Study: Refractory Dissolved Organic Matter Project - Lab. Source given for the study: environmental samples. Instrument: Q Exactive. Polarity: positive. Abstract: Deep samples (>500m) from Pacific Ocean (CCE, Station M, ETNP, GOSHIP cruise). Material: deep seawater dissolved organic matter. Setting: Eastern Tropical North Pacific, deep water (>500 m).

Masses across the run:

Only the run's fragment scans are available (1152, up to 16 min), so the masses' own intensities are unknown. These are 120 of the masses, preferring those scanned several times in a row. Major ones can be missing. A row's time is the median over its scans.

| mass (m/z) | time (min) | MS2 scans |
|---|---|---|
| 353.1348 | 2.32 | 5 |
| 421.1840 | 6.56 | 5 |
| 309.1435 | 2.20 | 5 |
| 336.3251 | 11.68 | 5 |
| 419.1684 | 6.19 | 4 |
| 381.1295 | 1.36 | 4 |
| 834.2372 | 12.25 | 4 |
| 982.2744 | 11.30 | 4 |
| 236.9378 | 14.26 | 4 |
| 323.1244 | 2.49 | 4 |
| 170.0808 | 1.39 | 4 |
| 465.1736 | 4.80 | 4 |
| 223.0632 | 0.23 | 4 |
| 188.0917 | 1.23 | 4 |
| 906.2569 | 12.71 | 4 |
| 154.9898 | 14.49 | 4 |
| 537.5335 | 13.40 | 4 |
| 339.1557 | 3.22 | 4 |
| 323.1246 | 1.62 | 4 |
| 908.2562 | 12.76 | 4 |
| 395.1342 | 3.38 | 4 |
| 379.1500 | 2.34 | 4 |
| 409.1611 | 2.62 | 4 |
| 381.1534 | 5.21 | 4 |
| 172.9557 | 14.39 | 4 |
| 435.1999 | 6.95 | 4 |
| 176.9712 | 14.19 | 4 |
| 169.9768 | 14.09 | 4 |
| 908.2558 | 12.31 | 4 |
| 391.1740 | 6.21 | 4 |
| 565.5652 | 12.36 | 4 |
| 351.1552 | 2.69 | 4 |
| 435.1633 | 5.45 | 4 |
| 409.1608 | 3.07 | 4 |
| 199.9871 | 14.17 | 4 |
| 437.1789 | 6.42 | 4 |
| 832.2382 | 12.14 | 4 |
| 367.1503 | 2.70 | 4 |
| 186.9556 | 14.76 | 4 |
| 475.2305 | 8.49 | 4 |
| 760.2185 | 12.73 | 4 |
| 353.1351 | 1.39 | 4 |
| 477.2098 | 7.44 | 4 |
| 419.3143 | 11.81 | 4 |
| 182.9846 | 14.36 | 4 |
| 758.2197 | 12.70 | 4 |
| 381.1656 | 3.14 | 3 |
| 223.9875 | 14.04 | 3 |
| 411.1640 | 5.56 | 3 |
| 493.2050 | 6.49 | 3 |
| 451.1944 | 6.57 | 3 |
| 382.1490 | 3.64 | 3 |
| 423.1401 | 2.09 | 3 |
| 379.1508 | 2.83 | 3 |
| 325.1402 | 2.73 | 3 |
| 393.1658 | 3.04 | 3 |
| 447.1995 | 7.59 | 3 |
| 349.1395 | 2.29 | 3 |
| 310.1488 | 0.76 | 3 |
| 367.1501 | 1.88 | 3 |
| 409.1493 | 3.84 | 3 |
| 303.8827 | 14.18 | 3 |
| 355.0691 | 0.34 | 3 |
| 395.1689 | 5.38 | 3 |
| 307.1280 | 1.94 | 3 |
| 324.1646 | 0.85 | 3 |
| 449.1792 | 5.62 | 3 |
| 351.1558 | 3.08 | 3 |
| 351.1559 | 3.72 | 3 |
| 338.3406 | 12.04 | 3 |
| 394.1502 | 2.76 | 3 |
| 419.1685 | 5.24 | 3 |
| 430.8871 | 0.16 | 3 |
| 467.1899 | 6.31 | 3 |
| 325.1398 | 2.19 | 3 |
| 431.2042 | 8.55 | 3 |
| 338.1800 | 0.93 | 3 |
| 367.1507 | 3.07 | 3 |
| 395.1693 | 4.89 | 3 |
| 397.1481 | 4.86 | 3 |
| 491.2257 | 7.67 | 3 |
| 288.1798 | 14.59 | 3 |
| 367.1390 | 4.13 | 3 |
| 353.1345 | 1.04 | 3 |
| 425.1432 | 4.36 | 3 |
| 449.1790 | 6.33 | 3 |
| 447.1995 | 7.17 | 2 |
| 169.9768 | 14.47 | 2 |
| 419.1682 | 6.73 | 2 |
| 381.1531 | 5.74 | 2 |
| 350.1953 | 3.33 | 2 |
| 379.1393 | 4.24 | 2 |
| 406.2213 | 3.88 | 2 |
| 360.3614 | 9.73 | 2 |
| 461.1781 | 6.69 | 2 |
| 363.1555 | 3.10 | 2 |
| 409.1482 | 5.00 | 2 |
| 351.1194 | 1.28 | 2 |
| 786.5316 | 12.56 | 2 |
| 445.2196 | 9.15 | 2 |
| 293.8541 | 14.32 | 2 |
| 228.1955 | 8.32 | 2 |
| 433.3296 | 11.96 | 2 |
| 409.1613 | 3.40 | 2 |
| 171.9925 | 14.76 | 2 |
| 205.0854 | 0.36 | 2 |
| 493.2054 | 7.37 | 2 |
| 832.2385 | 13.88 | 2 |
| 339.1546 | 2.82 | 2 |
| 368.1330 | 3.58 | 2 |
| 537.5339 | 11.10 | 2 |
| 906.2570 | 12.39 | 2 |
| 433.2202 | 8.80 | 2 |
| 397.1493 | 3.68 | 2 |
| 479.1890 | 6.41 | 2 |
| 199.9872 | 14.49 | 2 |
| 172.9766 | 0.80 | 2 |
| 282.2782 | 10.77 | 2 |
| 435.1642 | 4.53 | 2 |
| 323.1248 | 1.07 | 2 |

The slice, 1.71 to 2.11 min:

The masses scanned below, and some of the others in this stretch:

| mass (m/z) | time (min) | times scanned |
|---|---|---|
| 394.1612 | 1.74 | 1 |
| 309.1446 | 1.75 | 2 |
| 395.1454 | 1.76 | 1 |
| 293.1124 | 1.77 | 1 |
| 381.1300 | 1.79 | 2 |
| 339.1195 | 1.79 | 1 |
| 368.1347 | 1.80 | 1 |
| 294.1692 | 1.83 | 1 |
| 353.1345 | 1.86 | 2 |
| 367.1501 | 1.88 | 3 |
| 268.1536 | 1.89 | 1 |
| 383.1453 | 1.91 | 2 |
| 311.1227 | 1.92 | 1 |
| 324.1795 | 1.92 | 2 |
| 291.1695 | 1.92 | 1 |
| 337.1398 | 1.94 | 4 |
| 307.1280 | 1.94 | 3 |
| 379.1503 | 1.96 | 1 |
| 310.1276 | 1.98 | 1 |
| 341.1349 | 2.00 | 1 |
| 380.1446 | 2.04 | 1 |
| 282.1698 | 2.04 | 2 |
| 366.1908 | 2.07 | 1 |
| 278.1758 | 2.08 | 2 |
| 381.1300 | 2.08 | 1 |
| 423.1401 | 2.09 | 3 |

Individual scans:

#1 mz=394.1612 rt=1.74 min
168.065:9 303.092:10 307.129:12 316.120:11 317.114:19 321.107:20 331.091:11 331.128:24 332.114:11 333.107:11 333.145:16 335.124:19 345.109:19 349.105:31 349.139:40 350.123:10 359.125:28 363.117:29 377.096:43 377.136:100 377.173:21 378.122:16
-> Precursor loses CH5N to 363.117, H2O + NH3 to 359.125, CH3NO to 349.139. Fragments with one fitting formula: 168.065 C8H10NO3+.

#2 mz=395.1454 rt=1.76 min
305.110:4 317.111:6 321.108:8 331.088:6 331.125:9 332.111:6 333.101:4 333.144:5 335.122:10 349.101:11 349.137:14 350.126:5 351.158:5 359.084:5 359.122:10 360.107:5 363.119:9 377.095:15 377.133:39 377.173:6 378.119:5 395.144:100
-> Precursor loses NH3 to 378.119, H2O to 377.133, CH4O to 363.119, H2O + NH3 to 360.107.

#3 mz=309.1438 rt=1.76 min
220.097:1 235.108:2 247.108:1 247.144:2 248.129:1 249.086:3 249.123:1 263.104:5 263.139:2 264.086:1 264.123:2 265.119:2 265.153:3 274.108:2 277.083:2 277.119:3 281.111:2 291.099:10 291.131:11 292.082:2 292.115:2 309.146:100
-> Precursor loses NH3 to 292.115, C2H4 to 281.111, CO2 to 265.153, CH2O2 to 263.139.

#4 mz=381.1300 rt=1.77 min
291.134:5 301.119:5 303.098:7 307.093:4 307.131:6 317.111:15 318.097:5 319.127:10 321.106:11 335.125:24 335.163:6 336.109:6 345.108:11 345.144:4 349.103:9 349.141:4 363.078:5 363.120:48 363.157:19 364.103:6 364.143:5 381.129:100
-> Likely metal adduct ion. Estimated probability 0.64.

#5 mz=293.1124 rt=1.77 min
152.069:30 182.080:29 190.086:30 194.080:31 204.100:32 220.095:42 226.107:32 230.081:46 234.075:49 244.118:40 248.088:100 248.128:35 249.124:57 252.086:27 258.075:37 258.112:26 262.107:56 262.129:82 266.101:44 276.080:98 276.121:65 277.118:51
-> Ion formula probably C14H17N2O5+.

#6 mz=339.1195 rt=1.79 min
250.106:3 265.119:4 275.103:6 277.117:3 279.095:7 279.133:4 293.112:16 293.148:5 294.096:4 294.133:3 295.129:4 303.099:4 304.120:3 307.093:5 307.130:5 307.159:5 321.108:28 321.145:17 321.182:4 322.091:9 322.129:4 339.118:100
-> Ion formula probably C15H19N2O7+. A better scan would help confirm this. Estimated probability 0.78.
Assigned peaks:
- 339.118 precursor
- 322.091 C15H16NO7+ (NH3 lost)
- 321.108 C15H17N2O6+ (H2O lost)
- 295.129 C14H19N2O5+ (CO2 lost)
- 294.096 C14H16NO6+ (CH3NO lost)
- 293.112 C14H17N2O5+ (CH2O2 lost)
- 279.095 C13H15N2O5+ (C2H4O2 lost)
- 277.117 C14H17N2O4+ (CH2O3 lost)
- 250.106 C13H16NO4+ (C2H3NO3 lost)

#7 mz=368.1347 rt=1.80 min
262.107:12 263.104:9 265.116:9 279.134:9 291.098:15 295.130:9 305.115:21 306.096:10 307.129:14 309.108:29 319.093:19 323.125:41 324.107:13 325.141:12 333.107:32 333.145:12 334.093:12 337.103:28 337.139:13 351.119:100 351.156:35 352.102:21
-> Likely metal adduct ion. Estimated probability 0.70.

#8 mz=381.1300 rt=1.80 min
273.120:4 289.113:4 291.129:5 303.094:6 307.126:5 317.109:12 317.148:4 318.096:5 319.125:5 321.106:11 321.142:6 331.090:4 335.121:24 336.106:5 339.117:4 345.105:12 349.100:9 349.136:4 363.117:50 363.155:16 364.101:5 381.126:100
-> Likely metal adduct ion. Estimated probability 0.64.

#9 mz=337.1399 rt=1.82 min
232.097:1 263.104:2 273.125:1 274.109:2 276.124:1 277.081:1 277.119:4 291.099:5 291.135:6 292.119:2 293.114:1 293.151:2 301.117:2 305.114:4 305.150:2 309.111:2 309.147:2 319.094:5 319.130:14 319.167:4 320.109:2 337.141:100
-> Precursor loses CH4O to 305.114, CH2O2 to 291.135, C2H6O to 291.099, C2H4O2 to 277.119.

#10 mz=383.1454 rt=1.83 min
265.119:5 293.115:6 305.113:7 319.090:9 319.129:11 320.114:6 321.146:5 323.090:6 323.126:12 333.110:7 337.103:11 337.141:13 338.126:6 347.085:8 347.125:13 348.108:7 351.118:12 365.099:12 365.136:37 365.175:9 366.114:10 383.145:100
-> Precursor loses CH4O to 351.118, H2O + NH3 to 348.108, C2H6O to 337.103, CH2O2 + H2O to 319.129.

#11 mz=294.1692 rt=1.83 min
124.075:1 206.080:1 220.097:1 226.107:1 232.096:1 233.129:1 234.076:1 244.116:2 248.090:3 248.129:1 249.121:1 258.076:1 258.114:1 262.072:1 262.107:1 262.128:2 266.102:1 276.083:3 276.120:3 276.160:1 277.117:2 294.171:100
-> Likely metal adduct ion. A better scan would help confirm this. Estimated probability 0.70.

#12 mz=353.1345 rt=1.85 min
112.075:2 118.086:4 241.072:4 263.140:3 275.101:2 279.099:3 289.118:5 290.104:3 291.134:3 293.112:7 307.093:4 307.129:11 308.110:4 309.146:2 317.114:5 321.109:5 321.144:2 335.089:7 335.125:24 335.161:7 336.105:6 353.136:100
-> Precursor loses CH4O to 321.109, CH2O2 to 307.129, C2H4O2 to 293.112, CH2O2 + H2O to 289.118. Fragments with one fitting formula: 118.086 C5H12NO2+, 112.075 C6H10NO+.

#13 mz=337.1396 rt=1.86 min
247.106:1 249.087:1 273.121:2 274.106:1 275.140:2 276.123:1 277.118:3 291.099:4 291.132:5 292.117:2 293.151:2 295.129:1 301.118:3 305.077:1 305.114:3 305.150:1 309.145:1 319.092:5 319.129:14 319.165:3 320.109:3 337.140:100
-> Precursor loses H2O to 319.129, CH4O to 305.114, 2 H2O to 301.118, CH2O2 to 291.132.

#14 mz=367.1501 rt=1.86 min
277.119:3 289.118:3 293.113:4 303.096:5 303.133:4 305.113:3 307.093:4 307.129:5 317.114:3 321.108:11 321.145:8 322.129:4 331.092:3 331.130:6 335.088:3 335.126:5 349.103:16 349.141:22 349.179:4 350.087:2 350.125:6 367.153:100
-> Precursor loses CH2O2 to 321.145, C2H6O to 321.108, C2H4O2 to 307.129, CH2O2 + H2O to 303.133.

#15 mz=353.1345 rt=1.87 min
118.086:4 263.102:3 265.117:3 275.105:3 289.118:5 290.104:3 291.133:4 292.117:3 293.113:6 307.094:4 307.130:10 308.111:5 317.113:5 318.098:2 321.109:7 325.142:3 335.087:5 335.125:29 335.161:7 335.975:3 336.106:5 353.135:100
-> Precursor loses 2 H2O to 317.113, CH2O2 to 307.130, C2H4O2 to 293.113, CH2O2 + H2O to 289.118. Fragments with one fitting formula: 118.086 C5H12NO2+.

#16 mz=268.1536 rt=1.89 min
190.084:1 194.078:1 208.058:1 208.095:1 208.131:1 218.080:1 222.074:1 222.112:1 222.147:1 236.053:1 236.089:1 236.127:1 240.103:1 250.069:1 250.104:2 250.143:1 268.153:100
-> Ion formula probably C14H22NO4+. A better scan would help confirm this.

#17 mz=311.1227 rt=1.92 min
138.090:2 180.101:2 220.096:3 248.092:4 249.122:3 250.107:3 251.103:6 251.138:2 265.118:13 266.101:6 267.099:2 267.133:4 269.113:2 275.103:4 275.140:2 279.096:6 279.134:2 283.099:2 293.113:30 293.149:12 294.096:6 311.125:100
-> Precursor loses NH3 to 294.096, CH4O to 279.096, CO2 to 267.133, CH3NO to 266.101.

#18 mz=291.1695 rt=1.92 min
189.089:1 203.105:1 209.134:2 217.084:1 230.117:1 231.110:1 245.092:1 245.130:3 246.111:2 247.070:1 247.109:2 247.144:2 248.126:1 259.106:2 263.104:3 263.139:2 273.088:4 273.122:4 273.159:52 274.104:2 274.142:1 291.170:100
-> Ion formula probably C16H23N2O3+. The call may need more than this one scan. Estimated probability 0.73.
Assigned peaks:
- 291.170 precursor
- 273.159 C16H21N2O2+ (H2O lost)
- 263.139 C14H19N2O3+ (C2H4 lost)
- 247.144 C14H19N2O2+ (C2H4O lost)
- 246.111 C14H16NO3+ (C2H7N lost)

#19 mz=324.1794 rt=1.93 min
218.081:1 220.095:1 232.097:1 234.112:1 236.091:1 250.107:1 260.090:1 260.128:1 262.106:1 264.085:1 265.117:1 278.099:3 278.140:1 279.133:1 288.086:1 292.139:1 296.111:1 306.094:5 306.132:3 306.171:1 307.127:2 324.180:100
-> Ion formula probably C17H26NO5+. The call may need more than this one scan.

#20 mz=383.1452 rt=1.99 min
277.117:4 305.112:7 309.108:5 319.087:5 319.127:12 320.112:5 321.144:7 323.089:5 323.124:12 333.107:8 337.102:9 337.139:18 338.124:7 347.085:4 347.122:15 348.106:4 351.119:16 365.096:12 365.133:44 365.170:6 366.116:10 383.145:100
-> Precursor loses H2O to 365.133, CH4O to 351.119, 2 H2O to 347.122, CH2O2 to 337.139. Tentative formulas, best first: C18H27N2O3S2+ 0.35.

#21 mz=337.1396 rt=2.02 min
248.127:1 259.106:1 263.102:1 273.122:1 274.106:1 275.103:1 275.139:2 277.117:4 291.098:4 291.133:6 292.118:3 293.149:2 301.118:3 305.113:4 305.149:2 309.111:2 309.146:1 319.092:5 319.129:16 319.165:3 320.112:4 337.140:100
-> Ion formula probably C16H21N2O6+. Estimated probability 0.85.
Assigned peaks:
- 337.140 precursor
- 320.112 C16H18NO6+ (NH3 lost)
- 319.129 C16H19N2O5+ (H2O lost)
- 305.113 C15H17N2O5+ (CH4O lost)
- 301.118 C16H17N2O4+ (2 H2O lost)
- 293.149 C15H21N2O4+ (CO2 lost)
- 292.118 C15H18NO5+ (CH3NO lost)
- 291.133 C15H19N2O4+ (CH2O2 lost)
- 291.098 C14H15N2O5+ (C2H6O lost)
- 277.117 C14H17N2O4+ (C2H4O2 lost)
- 275.139 C15H19N2O3+ (CH2O3 lost)
- 274.106 C15H16NO4+ (CH5NO2 lost)
- 273.122 C15H17N2O3+ (CH2O2 + H2O lost)
- 263.102 C13H15N2O4+ (C3H6O2 lost)
- 259.106 C14H15N2O3+ (C2H6O3 lost)
- 248.127 C14H18NO3+ (C2H3NO3 lost)

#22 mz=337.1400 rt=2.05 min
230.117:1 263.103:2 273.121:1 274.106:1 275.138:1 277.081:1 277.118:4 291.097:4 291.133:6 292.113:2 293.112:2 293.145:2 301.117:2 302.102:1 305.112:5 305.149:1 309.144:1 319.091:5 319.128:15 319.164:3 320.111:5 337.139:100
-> Ion formula probably C16H21N2O6+. Estimated probability 0.85.
Assigned peaks:
- 337.139 precursor
- 320.111 C16H18NO6+ (NH3 lost)
- 319.128 C16H19N2O5+ (H2O lost)
- 309.144 C15H21N2O5+ (CO lost)
- 305.112 C15H17N2O5+ (CH4O lost)
- 302.102 C16H16NO5+ (H2O + NH3 lost)
- 301.117 C16H17N2O4+ (2 H2O lost)
- 293.112 C14H17N2O5+ (C2H4O lost)
- 291.133 C15H19N2O4+ (CH2O2 lost)
- 291.097 C14H15N2O5+ (C2H6O lost)
- 277.118 C14H17N2O4+ (C2H4O2 lost)
- 277.081 C13H13N2O5+ (C3H8O lost)
- 275.138 C15H19N2O3+ (CH2O3 lost)
- 274.106 C15H16NO4+ (CH5NO2 lost)
- 230.117 C14H16NO2+ (C2H5NO4 lost)

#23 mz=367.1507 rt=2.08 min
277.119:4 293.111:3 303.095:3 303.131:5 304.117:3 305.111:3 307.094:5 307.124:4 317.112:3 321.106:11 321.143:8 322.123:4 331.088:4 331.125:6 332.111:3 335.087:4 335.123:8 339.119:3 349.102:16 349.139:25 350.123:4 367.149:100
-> Precursor loses NH3 to 350.123, H2O to 349.139, C2H4 to 339.119, CH4O to 335.123.

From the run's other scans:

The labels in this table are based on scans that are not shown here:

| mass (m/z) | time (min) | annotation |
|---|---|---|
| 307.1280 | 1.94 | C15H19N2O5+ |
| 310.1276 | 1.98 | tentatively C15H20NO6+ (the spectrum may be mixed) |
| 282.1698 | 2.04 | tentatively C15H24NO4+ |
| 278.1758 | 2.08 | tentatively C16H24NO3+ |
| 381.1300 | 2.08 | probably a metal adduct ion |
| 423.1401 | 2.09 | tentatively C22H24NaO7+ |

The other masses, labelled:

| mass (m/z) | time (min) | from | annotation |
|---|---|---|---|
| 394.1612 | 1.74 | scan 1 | unknown |
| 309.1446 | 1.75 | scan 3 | unknown |
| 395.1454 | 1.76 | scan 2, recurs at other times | unknown (perhaps background, or a peak's tail) |
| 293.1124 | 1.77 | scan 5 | tentatively C14H17N2O5+ |
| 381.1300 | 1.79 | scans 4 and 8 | probably a metal adduct ion |
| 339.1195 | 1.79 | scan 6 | tentatively C15H19N2O7+ |
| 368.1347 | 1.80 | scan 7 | probably a metal adduct ion |
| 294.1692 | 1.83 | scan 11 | probably a metal adduct ion |
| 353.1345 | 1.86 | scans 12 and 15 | unknown |
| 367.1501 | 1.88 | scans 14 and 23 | unknown |
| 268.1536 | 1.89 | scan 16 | tentatively C14H22NO4+ |
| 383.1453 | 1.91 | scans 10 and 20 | unknown |
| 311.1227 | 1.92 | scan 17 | unknown |
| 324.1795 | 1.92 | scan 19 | tentatively C17H26NO5+ |
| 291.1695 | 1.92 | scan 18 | tentatively C16H23N2O3+ |
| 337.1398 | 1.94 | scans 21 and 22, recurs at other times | tentatively C16H21N2O6+ (perhaps background, or a peak's tail) |
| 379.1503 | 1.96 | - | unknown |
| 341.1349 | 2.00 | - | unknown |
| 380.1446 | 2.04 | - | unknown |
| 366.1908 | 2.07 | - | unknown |